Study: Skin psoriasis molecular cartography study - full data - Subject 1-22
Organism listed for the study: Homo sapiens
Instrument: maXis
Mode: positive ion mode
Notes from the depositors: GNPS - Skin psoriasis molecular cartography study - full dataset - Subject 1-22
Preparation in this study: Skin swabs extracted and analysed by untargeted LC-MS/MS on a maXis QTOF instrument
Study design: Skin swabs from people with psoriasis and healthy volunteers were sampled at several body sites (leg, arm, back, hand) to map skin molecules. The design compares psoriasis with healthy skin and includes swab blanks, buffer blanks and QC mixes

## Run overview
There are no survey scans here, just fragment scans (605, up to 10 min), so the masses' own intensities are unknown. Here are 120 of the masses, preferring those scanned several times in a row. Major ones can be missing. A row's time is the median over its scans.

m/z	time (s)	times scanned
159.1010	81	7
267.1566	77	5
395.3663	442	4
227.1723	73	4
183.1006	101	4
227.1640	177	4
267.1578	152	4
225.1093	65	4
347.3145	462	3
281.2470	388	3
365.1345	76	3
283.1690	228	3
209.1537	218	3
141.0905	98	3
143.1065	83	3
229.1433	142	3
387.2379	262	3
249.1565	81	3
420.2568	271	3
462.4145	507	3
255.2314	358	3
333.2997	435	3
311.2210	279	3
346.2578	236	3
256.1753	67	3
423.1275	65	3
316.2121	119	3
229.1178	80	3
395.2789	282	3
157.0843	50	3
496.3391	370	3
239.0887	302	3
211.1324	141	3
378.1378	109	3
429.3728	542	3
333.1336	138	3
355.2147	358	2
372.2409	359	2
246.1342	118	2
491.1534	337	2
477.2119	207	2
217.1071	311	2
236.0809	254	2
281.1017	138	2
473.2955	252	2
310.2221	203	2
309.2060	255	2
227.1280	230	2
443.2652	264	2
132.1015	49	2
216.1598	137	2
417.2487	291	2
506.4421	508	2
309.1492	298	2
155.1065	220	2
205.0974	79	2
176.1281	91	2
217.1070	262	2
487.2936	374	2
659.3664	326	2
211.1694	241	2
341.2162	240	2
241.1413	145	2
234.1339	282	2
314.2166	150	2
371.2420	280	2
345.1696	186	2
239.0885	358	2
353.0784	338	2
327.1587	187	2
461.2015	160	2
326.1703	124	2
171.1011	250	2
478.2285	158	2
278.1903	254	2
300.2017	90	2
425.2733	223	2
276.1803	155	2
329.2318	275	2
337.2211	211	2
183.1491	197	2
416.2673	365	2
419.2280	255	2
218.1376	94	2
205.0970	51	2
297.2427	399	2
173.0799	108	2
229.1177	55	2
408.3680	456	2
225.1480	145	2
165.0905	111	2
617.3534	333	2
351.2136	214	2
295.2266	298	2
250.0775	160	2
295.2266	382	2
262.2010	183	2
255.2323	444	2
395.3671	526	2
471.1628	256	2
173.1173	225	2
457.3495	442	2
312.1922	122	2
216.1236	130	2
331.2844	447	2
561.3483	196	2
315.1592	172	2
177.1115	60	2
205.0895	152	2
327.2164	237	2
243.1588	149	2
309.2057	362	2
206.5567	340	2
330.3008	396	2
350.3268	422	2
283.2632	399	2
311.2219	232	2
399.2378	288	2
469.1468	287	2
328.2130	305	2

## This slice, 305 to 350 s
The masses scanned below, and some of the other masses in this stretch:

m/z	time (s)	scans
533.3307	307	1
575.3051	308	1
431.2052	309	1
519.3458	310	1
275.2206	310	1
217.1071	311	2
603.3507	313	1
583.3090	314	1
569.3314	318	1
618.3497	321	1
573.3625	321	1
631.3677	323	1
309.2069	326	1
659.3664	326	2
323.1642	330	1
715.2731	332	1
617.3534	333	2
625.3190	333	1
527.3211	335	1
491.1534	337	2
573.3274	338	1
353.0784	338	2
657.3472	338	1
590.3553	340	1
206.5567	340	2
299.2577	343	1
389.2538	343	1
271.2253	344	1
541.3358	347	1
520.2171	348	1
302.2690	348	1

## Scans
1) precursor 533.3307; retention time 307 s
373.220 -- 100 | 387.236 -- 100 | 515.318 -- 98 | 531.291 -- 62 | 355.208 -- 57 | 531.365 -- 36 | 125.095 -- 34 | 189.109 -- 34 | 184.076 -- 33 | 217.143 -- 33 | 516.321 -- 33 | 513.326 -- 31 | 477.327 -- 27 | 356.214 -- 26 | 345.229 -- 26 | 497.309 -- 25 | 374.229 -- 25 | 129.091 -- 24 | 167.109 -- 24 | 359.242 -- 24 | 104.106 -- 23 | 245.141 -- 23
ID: Losses from the precursor: 2 H2O to 497.309. Small ions: 129.091 C7H13O2+.

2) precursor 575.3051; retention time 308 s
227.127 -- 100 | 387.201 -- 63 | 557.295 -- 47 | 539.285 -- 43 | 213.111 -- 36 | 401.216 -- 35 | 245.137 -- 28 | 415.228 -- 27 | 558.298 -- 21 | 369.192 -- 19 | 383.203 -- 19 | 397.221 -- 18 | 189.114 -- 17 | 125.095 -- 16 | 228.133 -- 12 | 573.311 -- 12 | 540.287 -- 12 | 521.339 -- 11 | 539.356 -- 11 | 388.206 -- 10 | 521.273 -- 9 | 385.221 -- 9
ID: Losses from the precursor: H2O to 557.295, 2 H2O to 539.285. Peaks explained: 557.295 C28H45O11+, 539.285 C28H43O10+, 387.201 C19H31O8+, 227.127 C12H19O4+. Best ion formula, uncertain: C28H47O12+.

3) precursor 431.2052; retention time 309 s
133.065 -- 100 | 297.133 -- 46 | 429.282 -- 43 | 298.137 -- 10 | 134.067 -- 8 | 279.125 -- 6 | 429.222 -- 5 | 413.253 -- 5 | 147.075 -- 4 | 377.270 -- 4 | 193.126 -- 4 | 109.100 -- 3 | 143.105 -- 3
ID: Best ion formula, uncertain: C24H31O7+. A better scan would help confirm this.

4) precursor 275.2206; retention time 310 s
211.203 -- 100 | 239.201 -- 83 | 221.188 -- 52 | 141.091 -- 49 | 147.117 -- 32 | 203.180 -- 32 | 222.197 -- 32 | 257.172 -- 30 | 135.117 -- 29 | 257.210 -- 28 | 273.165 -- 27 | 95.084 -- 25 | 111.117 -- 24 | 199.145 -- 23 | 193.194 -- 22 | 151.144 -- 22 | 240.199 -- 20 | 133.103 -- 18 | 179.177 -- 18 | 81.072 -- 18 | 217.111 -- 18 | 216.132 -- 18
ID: Losses from the precursor: H2O to 257.210, 3 H2O to 221.188, CH2O2 + H2O to 211.203. Ion formula C15H31O4+; adduct and structure open. A better scan would help confirm this.

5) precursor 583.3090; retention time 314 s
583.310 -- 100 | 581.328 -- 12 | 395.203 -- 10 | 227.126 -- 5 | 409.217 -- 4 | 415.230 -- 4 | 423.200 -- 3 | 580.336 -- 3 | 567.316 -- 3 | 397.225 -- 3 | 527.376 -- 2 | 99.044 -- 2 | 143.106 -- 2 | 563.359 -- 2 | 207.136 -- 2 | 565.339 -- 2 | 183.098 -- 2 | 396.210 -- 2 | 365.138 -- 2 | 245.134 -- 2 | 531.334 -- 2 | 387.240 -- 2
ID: Ion formula C28H48NaO11+; adduct and structure open. Another ion of the same compound would help confirm this.

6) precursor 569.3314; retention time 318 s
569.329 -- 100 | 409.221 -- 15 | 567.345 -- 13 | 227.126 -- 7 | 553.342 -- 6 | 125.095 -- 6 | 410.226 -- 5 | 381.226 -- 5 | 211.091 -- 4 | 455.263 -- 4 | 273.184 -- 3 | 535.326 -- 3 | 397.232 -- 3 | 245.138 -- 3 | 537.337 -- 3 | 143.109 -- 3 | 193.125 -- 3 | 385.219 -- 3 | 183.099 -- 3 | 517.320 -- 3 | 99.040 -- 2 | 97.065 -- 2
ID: Best ion formula, uncertain: C28H50NaO10+. Another ion of the same compound would help confirm this.

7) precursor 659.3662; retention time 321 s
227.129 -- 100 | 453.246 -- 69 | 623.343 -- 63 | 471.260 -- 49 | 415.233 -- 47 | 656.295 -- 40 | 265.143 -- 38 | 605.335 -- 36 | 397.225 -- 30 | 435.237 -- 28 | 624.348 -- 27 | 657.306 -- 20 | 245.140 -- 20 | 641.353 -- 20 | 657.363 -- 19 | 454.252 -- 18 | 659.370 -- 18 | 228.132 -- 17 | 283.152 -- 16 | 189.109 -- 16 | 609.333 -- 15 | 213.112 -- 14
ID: Losses from the precursor: 2 H2O to 623.343, 3 H2O to 605.335.

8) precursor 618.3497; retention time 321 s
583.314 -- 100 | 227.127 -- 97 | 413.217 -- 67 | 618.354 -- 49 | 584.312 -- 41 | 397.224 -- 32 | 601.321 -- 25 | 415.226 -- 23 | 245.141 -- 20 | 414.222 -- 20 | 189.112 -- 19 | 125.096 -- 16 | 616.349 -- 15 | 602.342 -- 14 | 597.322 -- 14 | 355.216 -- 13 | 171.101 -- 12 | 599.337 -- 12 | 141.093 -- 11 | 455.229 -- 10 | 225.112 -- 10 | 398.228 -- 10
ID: Losses from the precursor: H2O + NH3 to 583.314. Small ions: 125.096 C8H13O+.

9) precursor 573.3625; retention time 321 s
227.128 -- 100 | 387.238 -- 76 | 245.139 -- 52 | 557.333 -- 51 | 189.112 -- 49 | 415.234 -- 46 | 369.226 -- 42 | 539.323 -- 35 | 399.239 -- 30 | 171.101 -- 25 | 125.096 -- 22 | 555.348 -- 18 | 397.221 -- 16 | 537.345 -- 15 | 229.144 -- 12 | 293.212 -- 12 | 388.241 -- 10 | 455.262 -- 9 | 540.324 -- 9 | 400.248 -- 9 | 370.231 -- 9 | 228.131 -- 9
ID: Likely formula C30H52O10 ([M+H]+, ion C30H53O10+). Another ion of the same compound would help confirm this.

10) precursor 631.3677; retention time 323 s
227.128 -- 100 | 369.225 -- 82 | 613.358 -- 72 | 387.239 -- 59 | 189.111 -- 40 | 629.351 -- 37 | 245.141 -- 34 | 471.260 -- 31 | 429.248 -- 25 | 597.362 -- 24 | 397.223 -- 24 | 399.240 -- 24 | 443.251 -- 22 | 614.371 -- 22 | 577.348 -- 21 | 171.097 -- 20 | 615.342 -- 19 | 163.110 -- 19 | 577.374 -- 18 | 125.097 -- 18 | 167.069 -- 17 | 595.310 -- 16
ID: Losses from the precursor: H2O to 613.358. Best ion formula, uncertain: C32H55O12+. This spectrum alone may not be enough to confirm it.

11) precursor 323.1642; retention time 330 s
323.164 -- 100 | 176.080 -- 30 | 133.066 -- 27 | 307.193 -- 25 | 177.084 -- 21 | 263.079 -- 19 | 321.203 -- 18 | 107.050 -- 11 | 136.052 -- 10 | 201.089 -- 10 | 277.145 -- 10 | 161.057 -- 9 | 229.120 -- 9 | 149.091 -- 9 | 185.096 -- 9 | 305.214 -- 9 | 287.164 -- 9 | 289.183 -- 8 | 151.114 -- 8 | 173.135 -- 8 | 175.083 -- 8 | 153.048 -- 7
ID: Ion formula C21H23O3+; adduct and structure open. A better scan would help confirm this.

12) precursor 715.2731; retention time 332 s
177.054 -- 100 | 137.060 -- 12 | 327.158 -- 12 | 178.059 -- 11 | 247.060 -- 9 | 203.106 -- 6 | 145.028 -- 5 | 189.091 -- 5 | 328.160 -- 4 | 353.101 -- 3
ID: Likely COc1cc(C=CC(=O)OCC(Cc2ccc(O)c(OC)c2)C(COC(=O)C=Cc2ccc(O)c(OC)c2)Cc2ccc(O)c(OC)c2)ccc1O (C40H42O12, [M+H]+).
Possible structures for C40H42O12 [M+H]+ (probability): COc1cc(C=CC(=O)OCC(Cc2ccc(O)c(OC)c2)C(COC(=O)C=Cc2ccc(O)c(OC)c2)Cc2ccc(O)c(OC)c2)ccc1O: 0.72; COc1ccc(C=CC(=O)OCC(Cc2ccc(O)c(OC)c2)C(COC(=O)C=Cc2ccc(O)c(OC)c2)Cc2ccc(O)c(OC)c2)cc1O: 0.04; none of these: 0.24

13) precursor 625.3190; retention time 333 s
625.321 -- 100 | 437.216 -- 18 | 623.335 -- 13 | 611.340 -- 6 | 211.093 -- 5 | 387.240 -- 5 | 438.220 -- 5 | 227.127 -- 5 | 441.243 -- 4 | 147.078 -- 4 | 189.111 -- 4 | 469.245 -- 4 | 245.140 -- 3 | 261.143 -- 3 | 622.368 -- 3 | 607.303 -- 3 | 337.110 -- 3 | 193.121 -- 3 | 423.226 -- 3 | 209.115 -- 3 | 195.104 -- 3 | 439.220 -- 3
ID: Ion formula C30H50NaO12+; adduct and structure open. A better scan would help confirm this.

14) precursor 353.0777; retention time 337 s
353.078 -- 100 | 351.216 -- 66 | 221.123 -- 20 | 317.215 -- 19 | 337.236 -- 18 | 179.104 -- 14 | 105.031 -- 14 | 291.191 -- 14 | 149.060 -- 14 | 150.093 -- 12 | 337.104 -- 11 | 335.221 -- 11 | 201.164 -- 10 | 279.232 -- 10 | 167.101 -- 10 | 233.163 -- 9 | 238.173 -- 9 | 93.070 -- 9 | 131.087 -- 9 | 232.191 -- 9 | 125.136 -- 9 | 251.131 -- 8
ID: Small ions: 93.070 C7H9+.

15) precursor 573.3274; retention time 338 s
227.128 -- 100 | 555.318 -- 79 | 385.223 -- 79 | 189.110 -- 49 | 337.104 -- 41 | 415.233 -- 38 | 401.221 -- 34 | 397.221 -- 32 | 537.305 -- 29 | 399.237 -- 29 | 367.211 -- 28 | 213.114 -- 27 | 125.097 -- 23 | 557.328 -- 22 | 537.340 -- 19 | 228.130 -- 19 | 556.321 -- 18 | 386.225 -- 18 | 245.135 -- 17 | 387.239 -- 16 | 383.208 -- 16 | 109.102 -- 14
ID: Losses from the precursor: H2O to 555.318.

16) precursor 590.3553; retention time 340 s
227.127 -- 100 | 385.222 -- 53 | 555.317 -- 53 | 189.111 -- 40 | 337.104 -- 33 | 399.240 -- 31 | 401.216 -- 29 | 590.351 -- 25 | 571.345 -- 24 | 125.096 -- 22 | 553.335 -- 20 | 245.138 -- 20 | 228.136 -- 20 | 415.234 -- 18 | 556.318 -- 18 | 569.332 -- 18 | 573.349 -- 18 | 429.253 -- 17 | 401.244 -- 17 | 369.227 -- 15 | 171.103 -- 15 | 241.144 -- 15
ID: Losses from the precursor: H2O + NH3 to 555.317. Small ions: 125.096 C8H13O+.

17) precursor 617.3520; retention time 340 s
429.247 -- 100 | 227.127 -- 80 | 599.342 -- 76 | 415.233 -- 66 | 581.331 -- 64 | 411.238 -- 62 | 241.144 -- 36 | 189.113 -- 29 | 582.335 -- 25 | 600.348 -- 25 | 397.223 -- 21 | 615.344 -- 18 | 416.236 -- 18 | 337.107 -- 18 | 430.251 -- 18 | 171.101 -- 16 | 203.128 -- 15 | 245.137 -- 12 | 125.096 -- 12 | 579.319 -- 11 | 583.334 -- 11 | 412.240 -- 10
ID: Losses from the precursor: H2O to 599.342, 2 H2O to 581.331. Best ion formula, uncertain: C31H53O12+.

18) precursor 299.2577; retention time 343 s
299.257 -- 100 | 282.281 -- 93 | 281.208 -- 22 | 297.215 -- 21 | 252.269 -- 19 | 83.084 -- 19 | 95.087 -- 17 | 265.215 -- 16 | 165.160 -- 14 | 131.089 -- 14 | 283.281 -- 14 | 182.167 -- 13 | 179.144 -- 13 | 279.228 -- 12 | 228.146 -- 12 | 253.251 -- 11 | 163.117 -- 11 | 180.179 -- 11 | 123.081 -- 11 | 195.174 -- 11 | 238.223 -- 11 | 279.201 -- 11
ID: Losses from the precursor: CH2O2 to 253.251. Best ion formula, uncertain: C18H35O3+. Much of the strong signal is not assigned to this ion.

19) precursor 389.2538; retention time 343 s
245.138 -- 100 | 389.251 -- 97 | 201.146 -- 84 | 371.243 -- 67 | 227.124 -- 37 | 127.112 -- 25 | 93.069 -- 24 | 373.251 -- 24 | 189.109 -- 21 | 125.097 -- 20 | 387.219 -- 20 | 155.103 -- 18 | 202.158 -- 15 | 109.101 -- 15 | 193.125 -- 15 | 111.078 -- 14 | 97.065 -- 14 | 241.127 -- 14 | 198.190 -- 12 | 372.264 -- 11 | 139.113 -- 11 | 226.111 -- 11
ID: Losses from the precursor: H2O to 371.243. Ion formula C20H37O7+; adduct and structure open. A better scan would help confirm this.

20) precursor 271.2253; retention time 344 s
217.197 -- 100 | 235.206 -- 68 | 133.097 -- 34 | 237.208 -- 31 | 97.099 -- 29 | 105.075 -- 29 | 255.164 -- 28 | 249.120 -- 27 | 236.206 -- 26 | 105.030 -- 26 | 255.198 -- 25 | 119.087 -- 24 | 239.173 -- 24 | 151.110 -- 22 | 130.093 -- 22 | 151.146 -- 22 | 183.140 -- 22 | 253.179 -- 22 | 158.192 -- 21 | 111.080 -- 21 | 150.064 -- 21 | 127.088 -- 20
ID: Best ion formula, uncertain: C16H31O3+. A better scan would help confirm this.

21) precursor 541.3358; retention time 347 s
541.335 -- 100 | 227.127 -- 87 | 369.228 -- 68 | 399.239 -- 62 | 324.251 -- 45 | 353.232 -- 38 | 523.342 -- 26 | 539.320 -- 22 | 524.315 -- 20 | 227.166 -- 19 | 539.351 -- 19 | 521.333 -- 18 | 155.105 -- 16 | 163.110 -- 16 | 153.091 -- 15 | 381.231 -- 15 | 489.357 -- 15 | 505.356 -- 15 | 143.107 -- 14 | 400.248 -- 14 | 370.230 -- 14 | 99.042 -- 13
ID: Small ions: 143.107 C8H15O2+.

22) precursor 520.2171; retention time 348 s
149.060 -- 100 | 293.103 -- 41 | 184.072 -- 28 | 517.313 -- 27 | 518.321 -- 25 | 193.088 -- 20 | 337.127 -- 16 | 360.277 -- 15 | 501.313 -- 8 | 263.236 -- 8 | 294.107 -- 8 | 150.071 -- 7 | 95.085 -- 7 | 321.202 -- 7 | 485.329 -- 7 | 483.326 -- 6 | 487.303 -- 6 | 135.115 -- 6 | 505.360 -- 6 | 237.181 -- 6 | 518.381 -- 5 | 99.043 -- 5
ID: Fragment formulas: 337.127 C17H21O7+, 149.060 C9H9O2+. Best ion formula, uncertain: C26H34NO10+.

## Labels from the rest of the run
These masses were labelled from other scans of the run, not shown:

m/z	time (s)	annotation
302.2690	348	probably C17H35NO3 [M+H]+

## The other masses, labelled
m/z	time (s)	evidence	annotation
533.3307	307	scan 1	not assigned
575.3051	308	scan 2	tentatively C28H47O12+
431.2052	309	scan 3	tentatively C24H31O7+
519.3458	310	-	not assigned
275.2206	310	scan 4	probably C15H31O4+
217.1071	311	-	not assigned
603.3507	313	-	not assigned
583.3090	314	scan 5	probably C28H48NaO11+
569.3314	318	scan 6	tentatively C28H50NaO10+
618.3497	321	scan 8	not assigned
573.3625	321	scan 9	probably C30H52O10 [M+H]+
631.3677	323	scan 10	tentatively C32H55O12+
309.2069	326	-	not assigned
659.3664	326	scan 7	not assigned
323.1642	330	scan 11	probably C21H23O3+
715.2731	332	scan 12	likely COc1cc(C=CC(=O)OCC(Cc2ccc(O)c(OC)c2)C(COC(=O)C=Cc2ccc(O)c(OC)c2)Cc2ccc(O)c(OC)c2)ccc1O, C40H42O12 [M+H]+
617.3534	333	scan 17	tentatively C31H53O12+
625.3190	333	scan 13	probably C30H50NaO12+
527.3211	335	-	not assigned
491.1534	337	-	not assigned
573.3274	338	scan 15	not assigned
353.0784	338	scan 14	not assigned
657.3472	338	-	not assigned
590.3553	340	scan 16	not assigned
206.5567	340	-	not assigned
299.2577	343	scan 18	tentatively C18H35O3+ (the spectrum may be mixed)
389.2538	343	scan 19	probably C20H37O7+
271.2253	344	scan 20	tentatively C16H31O3+
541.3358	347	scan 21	not assigned
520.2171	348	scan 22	tentatively C26H34NO10+